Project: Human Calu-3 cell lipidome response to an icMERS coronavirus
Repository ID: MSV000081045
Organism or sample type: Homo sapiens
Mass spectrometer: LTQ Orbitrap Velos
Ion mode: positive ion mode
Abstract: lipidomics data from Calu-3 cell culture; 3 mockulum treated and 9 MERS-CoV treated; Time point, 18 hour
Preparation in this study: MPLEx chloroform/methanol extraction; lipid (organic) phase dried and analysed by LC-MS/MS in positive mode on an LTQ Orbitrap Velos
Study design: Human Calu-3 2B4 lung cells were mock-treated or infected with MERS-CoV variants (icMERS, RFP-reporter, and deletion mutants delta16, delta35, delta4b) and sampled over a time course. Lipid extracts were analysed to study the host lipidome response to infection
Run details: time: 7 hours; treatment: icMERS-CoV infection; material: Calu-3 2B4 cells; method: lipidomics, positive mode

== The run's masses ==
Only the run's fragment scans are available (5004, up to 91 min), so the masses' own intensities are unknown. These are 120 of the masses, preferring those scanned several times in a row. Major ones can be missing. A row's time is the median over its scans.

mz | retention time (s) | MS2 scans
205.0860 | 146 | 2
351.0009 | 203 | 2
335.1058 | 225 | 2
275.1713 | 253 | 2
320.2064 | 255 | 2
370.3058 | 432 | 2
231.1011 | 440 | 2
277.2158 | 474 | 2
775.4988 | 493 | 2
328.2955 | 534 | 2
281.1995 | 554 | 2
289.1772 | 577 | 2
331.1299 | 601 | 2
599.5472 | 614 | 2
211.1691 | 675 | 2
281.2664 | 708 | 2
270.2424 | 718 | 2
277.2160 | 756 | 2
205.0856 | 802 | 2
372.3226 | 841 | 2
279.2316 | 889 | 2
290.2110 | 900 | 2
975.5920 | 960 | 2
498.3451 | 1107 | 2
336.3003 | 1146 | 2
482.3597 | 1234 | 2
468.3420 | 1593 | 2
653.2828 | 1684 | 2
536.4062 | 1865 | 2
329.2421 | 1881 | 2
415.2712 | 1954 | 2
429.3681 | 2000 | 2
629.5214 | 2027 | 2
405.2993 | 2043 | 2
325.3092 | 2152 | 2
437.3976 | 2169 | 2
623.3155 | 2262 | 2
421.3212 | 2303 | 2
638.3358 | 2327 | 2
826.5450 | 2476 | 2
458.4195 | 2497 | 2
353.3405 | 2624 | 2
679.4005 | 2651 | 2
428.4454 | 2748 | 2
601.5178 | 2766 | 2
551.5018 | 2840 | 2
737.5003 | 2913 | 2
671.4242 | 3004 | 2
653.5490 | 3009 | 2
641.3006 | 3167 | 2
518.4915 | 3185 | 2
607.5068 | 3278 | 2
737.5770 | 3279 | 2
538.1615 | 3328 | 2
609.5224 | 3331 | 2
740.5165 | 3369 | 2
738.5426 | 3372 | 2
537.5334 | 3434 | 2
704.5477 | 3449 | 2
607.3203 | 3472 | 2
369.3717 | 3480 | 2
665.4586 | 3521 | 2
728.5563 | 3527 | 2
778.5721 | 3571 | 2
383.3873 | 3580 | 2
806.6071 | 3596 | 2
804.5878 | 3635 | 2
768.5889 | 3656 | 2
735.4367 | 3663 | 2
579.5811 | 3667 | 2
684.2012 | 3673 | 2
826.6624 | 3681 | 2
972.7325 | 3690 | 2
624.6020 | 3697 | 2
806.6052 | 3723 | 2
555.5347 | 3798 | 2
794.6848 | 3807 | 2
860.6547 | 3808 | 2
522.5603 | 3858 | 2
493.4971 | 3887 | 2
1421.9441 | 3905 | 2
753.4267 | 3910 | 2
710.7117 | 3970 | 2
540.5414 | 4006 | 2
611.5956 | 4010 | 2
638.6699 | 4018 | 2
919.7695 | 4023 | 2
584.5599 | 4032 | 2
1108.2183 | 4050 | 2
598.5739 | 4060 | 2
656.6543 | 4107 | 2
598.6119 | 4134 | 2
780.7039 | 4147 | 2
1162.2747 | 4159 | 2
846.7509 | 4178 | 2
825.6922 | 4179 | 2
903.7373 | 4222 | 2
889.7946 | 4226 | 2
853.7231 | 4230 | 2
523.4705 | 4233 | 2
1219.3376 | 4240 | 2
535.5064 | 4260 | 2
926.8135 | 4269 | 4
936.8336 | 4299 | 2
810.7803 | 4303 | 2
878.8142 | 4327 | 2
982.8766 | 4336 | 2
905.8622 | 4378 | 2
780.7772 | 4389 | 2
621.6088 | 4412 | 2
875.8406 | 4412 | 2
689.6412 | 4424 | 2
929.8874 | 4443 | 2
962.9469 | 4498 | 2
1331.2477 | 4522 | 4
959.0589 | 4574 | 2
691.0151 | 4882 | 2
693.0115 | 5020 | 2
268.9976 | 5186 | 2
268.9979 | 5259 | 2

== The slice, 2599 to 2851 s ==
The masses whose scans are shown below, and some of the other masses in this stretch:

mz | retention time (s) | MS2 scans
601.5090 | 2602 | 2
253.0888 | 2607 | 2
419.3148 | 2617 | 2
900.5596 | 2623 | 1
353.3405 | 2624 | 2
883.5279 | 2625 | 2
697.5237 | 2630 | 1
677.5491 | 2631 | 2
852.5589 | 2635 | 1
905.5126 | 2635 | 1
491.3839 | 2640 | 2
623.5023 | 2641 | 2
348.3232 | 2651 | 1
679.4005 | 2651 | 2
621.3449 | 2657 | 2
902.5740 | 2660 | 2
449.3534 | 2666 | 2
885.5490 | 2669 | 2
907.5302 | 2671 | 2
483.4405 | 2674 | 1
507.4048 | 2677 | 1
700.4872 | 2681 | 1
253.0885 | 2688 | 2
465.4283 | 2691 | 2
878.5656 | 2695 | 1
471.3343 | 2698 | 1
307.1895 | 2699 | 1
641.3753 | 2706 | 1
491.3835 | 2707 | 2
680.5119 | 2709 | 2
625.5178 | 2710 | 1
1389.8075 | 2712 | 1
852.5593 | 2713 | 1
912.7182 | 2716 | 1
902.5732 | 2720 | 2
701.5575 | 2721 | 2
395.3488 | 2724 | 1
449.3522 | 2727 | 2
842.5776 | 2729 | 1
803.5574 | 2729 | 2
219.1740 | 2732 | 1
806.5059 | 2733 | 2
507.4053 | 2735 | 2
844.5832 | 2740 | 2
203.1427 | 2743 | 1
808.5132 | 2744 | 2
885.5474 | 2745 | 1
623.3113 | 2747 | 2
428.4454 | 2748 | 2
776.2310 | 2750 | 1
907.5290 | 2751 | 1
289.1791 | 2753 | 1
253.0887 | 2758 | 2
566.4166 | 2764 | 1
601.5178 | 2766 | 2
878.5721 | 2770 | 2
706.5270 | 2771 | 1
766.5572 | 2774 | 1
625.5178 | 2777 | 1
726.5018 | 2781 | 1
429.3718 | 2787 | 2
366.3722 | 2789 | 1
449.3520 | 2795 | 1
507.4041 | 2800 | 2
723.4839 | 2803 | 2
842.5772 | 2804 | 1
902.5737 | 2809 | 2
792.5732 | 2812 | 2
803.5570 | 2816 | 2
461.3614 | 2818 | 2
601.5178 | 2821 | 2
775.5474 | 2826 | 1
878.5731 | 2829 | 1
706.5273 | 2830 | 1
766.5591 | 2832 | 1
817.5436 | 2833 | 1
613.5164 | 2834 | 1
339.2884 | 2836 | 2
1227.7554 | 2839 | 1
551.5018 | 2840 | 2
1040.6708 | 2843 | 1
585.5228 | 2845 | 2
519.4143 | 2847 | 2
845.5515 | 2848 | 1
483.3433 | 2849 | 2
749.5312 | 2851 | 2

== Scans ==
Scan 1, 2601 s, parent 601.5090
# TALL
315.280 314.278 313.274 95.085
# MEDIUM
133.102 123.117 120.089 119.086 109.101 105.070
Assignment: Tentative composition C39H67O4+. The selected precursor is its M+2 isotope peak.

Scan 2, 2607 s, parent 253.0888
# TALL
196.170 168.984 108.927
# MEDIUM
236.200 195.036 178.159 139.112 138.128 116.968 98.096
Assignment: Fragments with one fitting formula: 139.112 C9H15O+.

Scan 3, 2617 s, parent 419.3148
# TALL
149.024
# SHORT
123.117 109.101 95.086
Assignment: Fragments: 149.024 C8H5O3+, 109.101 C8H13+. Ion C26H43O4+, likely [M+H]+ of C26H42O4; structure open.

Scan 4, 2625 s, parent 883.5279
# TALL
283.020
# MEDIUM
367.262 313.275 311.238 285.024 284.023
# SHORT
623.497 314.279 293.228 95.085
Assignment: Tentatively the lipid PI 36:3 (C45H81O13P, [M+Na]+).

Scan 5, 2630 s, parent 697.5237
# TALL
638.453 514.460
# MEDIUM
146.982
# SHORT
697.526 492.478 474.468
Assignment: Assigned product ions: 638.453 C34H66NNaO6P+, 514.460 C32H61NNaO2+, 146.982 C2H5NaO4P+. Lipid SM 32:1;O2 (C37H75N2O6P, [M+Na]+); chains and positions are not fixed.

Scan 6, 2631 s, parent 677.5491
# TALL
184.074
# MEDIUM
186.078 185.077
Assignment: Reads as inorganic or metal-containing ion. A better scan would help confirm this.

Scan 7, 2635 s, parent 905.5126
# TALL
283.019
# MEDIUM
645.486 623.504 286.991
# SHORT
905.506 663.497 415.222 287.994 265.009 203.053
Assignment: Fragment formulas: 283.019 C6H13NaO9P+, 265.009 C6H11NaO8P+. Lipid PI 38:6 (C47H79O13P, [M+Na]+); chains and positions are not fixed.

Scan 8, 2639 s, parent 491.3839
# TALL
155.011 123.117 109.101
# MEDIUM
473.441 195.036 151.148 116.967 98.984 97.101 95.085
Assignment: Tentative composition C29H51N2O4+. A better scan would help confirm this.

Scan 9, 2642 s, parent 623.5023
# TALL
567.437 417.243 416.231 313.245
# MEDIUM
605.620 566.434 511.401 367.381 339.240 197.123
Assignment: Composition C41H67O4+; not identified further. A better scan would help confirm this. Some main peaks are unassigned, so the spectrum may be mixed.

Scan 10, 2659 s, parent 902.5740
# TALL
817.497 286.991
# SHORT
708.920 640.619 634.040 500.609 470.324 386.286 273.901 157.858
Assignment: Tentative composition C47H85NO13P+. This ion alone may not settle the call.

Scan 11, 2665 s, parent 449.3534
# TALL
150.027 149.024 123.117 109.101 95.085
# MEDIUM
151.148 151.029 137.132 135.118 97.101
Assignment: Fragments with one fitting formula: 151.148 C11H19+, 123.117 C9H15+, 109.101 C8H13+, 97.101 C7H13+, 95.085 C7H11+.

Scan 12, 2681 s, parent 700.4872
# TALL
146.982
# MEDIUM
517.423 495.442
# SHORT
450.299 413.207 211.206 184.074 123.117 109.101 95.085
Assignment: Losses: C5H14NO4P (phosphocholine) to 517.423. Lipid PC 28:0 (C36H72NO8P, [M+Na]+), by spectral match.

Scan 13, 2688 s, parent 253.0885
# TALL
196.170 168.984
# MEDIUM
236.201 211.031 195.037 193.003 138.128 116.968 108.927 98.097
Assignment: Unassigned.

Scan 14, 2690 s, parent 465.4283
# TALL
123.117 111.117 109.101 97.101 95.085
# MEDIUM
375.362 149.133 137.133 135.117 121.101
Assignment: Assigned ions: 97.101 C7H13+, 95.085 C7H11+. Tentative composition C30H57O3+.

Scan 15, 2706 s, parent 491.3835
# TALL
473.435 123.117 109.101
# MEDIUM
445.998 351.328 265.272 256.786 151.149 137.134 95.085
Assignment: Tentative composition C29H51N2O4+.
Chance of each structure for C29H47NO4 [M+NH4]+: CC(=O)OC1CCC2(C)C(=C([N+](=O)[O-])CC3C2CCC2(C)C(C(C)CCCC(C)C)CCC32)C1: 0.39 | none of these: 0.61

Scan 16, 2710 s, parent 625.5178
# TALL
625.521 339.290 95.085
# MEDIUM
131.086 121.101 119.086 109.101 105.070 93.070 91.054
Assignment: Ion C41H69O4+, likely [M+H-H2O]+ of C41H70O5; structure open.

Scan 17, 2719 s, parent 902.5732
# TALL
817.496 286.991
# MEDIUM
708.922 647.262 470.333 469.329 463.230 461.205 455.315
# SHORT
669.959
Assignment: Tentative composition C47H85NO13P+. This ion alone may not settle the call.

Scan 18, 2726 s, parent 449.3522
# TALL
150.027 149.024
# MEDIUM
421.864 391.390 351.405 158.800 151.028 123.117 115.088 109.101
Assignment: Fragments with one fitting formula: 123.117 C9H15+, 109.101 C8H13+.

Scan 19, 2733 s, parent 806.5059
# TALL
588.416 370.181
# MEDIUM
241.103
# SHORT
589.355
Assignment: Ion C48H69N3NaO6+, likely [M+Na]+ of C48H69N3O6; structure open. A better scan would help confirm this.

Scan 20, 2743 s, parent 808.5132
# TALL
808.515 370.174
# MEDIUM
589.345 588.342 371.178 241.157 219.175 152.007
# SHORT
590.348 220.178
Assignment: Tentative composition C48H69N3NaO6+. The selected precursor is its M+2 isotope peak.

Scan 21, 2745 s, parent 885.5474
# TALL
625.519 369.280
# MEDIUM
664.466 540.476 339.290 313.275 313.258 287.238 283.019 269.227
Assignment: Assigned product ions: 369.280 C25H37O2+, 339.290 C21H39O3+, 313.275 C19H37O3+, 287.238 C20H31O+, 269.227 C20H29+. Ion C47H82O13P+, likely [M+H]+ of C47H81O13P; structure open.

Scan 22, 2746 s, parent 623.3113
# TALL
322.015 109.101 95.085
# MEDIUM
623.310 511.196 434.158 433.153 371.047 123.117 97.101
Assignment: Fragments with one fitting formula: 123.117 C9H15+, 109.101 C8H13+, 97.101 C7H13+, 95.085 C7H11+.

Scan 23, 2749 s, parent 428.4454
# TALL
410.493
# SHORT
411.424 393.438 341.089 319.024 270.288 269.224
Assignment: Composition C27H58NO2+; not identified further. A better scan would help confirm this.

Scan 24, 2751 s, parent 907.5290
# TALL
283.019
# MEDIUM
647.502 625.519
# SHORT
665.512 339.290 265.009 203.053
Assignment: Fragments: 339.290 C21H39O3+, 283.019 C6H13NaO9P+. Ion C47H81NaO13P+, likely [M+Na]+ of C47H81O13P; structure open.

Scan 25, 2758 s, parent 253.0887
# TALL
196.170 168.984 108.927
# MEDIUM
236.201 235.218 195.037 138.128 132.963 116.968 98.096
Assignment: No confident match or formula.

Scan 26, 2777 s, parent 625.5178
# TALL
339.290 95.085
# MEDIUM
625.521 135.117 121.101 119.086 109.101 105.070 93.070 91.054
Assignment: Assigned product ions: 339.290 C21H39O3+, 121.101 C9H13+, 119.086 C9H11+, 109.101 C8H13+, 95.085 C7H11+, 91.054 C7H7+. Ion C41H69O4+, likely [M+H-H2O]+ of C41H70O5; structure open.

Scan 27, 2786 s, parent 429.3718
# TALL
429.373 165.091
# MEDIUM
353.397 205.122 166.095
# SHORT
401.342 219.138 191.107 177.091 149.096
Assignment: Composition C29H49O2+; not identified further.

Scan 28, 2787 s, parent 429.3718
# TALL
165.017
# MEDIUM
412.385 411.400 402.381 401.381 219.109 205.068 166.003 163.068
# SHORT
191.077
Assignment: Composition C29H49O2+; not identified further. A better scan would help confirm this. Some main peaks are unassigned, so the spectrum may be mixed.

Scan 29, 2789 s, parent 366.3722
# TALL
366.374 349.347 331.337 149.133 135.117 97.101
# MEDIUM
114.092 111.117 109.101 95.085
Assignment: Assigned ions: 349.347 C24H45O+, 331.337 C24H43+, 135.117 C10H15+, 97.101 C7H13+. Ion C24H48NO+, likely [M+H]+ of C24H47NO; structure open.

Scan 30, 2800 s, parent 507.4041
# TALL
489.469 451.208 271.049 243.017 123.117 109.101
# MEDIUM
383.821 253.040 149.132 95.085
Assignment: Fragments: 123.117 C9H15+, 109.101 C8H13+, 95.085 C7H11+. Tentative composition C31H55O5+.

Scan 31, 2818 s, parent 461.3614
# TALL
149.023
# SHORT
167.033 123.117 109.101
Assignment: Fragments: 167.033 C8H7O4+, 149.023 C8H5O3+. Ion C29H49O4+, likely [M+H]+ of C29H48O4; structure open.
Chance of each structure for C29H48O4 [M+H]+: 1-O-decyl 2-O-undecyl benzene-1,2-dicarboxylate, CCCCCCCCCCCOC(=O)c1ccccc1C(=O)OCCCCCCCCCC: 0.25 | CCCCCCCCCCCCCCOC(=O)c1ccccc1C(=O)OC(C(C)C)C(C)C: 0.04 | 2-O-heptan-2-yl 1-O-tetradecyl benzene-1,2-dicarboxylate, CCCCCCCCCCCCCCOC(=O)c1ccccc1C(=O)OC(C)CCCCC: 0.03 | 1-O-decyl 2-O-(9-methyldecyl) benzene-1,2-dicarboxylate, CCCCCCCCCCOC(=O)c1ccccc1C(=O)OCCCCCCCCC(C)C: 0.03 | none of these: 0.65

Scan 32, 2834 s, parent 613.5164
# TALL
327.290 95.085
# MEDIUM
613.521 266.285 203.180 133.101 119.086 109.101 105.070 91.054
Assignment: Fragment formulas: 327.290 C20H39O3+, 119.086 C9H11+, 95.085 C7H11+, 91.054 C7H7+. Tentative composition C40H69O4+.

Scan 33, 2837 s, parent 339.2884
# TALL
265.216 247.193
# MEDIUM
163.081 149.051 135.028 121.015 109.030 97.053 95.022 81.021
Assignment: Composition C21H39O3+; not identified further. A better scan would help confirm this. Some main peaks are unassigned, so the spectrum may be mixed.

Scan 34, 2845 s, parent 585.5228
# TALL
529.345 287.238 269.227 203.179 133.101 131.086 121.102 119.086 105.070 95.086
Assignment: Fragment formulas: 287.238 C20H31O+, 203.179 C15H23+, 133.101 C10H13+, 121.102 C9H13+, 119.086 C9H11+, 95.086 C7H11+. Ion C39H69O3+, likely [M+H]+ of C39H68O3; structure open.
Chance of each structure for C39H68O3 [M+H]+: nonadecanoyl (5Z,8Z,11Z,14Z)-icosa-5,8,11,14-tetraenoate, CCCCCC=CCC=CCC=CCC=CCCCC(=O)OC(=O)CCCCCCCCCCCCCCCCCC: 0.23 | CCCCCC=CCC=CCC=CCC=CCCCC(=O)OCC(=O)CCCCCCCCCCCCCCCCC (in silico): 0.03 | none of these: 0.74

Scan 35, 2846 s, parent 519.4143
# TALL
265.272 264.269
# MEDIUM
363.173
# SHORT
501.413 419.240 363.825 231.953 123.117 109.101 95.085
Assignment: Tentative composition C31H55N2O4+. A better scan would help confirm this.

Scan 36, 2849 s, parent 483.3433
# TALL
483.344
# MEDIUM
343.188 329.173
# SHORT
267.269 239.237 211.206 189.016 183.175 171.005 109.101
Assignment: Peaks explained: 343.188 C19H28NaO4+, 329.173 C18H26NaO4+, 267.269 C18H35O+, 211.206 C14H27O+, 189.016 C8H6NaO4+, 183.175 C12H23O+. Ion C29H48NaO4+, likely [M+Na]+ of C29H48O4; structure open.
Chance of each structure for C29H48O4 [M+Na]+: 1-O-decyl 2-O-undecyl benzene-1,2-dicarboxylate, CCCCCCCCCCCOC(=O)c1ccccc1C(=O)OCCCCCCCCCC: 0.27 | 1-O-decyl 2-O-(9-methyldecyl) benzene-1,2-dicarboxylate, CCCCCCCCCCOC(=O)c1ccccc1C(=O)OCCCCCCCCC(C)C: 0.10 | CC(C)CCCCCCCCOC(=O)c1ccccc1C(=O)OCCCCCCCC(C)C: 0.07 | 2-O-(8-methylnonyl) 1-O-undecyl benzene-1,2-dicarboxylate, CCCCCCCCCCCOC(=O)c1ccccc1C(=O)OCCCCCCCC(C)C: 0.05 | none of these: 0.51

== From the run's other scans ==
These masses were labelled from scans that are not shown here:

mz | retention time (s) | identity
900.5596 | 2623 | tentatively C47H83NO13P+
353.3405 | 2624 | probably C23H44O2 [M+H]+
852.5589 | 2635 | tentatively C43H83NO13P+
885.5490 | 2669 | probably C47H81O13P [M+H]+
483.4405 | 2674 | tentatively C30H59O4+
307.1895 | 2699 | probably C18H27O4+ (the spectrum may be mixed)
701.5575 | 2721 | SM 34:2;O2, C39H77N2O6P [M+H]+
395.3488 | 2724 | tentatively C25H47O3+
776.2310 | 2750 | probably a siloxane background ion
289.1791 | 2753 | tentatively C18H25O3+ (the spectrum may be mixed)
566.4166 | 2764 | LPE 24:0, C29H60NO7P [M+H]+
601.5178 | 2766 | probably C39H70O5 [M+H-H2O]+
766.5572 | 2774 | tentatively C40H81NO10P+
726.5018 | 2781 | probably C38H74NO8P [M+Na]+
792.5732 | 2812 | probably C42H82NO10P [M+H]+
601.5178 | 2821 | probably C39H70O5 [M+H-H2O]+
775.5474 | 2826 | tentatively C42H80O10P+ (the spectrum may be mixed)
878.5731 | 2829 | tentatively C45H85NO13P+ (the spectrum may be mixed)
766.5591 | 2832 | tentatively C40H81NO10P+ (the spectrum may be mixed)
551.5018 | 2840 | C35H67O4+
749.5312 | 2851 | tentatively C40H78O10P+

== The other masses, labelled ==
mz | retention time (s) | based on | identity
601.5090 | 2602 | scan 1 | perhaps an isotope peak of C39H67O4+
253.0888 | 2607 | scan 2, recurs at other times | not assigned (perhaps background, or a peak's tail)
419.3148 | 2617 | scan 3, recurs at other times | probably C26H42O4 [M+H]+ (perhaps background, or a peak's tail)
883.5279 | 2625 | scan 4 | tentatively PI 36:3, C45H81O13P [M+Na]+
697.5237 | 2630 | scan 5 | SM 32:1;O2, C37H75N2O6P [M+Na]+
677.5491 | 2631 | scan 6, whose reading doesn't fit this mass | not assigned
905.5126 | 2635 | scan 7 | PI 38:6, C47H79O13P [M+Na]+
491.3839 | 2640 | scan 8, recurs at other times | tentatively C29H51N2O4+ (perhaps background, or a peak's tail)
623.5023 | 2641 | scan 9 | probably C41H67O4+ (the spectrum may be mixed)
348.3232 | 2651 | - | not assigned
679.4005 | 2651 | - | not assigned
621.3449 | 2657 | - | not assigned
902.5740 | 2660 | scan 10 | tentatively C47H85NO13P+
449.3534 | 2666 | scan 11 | not assigned
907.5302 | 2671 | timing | probably [M+Na]+ of the molecule that gives 885.5490 (C47H81O13P)
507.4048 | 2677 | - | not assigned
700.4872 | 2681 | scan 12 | putatively PC 28:0, C36H72NO8P [M+Na]+
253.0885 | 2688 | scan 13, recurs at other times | not assigned (perhaps background, or a peak's tail)
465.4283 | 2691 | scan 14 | tentatively C30H57O3+
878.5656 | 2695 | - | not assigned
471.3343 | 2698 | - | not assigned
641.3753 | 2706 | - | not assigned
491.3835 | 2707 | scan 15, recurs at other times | tentatively C29H51N2O4+ (perhaps background, or a peak's tail)
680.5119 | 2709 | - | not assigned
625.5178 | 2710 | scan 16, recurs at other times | probably C41H70O5 [M+H-H2O]+ (perhaps background, or a peak's tail)
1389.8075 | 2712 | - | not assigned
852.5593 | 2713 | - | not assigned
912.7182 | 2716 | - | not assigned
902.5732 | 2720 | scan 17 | tentatively C47H85NO13P+
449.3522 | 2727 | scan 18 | not assigned
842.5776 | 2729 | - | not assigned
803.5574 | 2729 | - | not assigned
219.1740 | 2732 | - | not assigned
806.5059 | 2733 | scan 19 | probably C48H69N3O6 [M+Na]+
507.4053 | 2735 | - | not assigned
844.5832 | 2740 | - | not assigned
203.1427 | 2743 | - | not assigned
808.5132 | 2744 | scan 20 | perhaps an isotope peak of C48H69N3NaO6+
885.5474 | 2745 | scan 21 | probably C47H81O13P [M+H]+
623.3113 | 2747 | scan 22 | not assigned
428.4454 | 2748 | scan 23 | probably C27H58NO2+
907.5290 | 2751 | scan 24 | probably C47H81O13P [M+Na]+
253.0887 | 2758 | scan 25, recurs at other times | not assigned (perhaps background, or a peak's tail)
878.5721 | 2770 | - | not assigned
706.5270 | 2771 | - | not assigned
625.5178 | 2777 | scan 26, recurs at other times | probably C41H70O5 [M+H-H2O]+ (perhaps background, or a peak's tail)
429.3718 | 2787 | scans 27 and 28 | C29H49O2+
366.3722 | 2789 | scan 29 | probably C24H47NO [M+H]+
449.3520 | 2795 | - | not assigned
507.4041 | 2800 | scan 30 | tentatively C31H55O5+
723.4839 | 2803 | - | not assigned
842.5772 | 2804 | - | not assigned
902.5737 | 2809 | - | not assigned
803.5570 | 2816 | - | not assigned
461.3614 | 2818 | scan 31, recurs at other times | probably C29H48O4 [M+H]+ (perhaps background, or a peak's tail)
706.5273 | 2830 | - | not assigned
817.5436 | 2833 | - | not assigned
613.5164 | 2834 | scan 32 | tentatively C40H69O4+
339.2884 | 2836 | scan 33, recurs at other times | probably C21H39O3+ (the spectrum may be mixed) (perhaps background, or a peak's tail)
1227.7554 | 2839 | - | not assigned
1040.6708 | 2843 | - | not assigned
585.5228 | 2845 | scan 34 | probably C39H68O3 [M+H]+
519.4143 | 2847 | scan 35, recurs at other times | tentatively C31H55N2O4+ (perhaps background, or a peak's tail)
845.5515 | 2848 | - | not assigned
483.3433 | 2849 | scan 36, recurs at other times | probably C29H48O4 [M+Na]+ (perhaps background, or a peak's tail)

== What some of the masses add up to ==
- At 2669 s, 2 masses probably come from one molecule, C47H81O13P: 885.5490 [M+H]+ and 907.5302 [M+Na]+.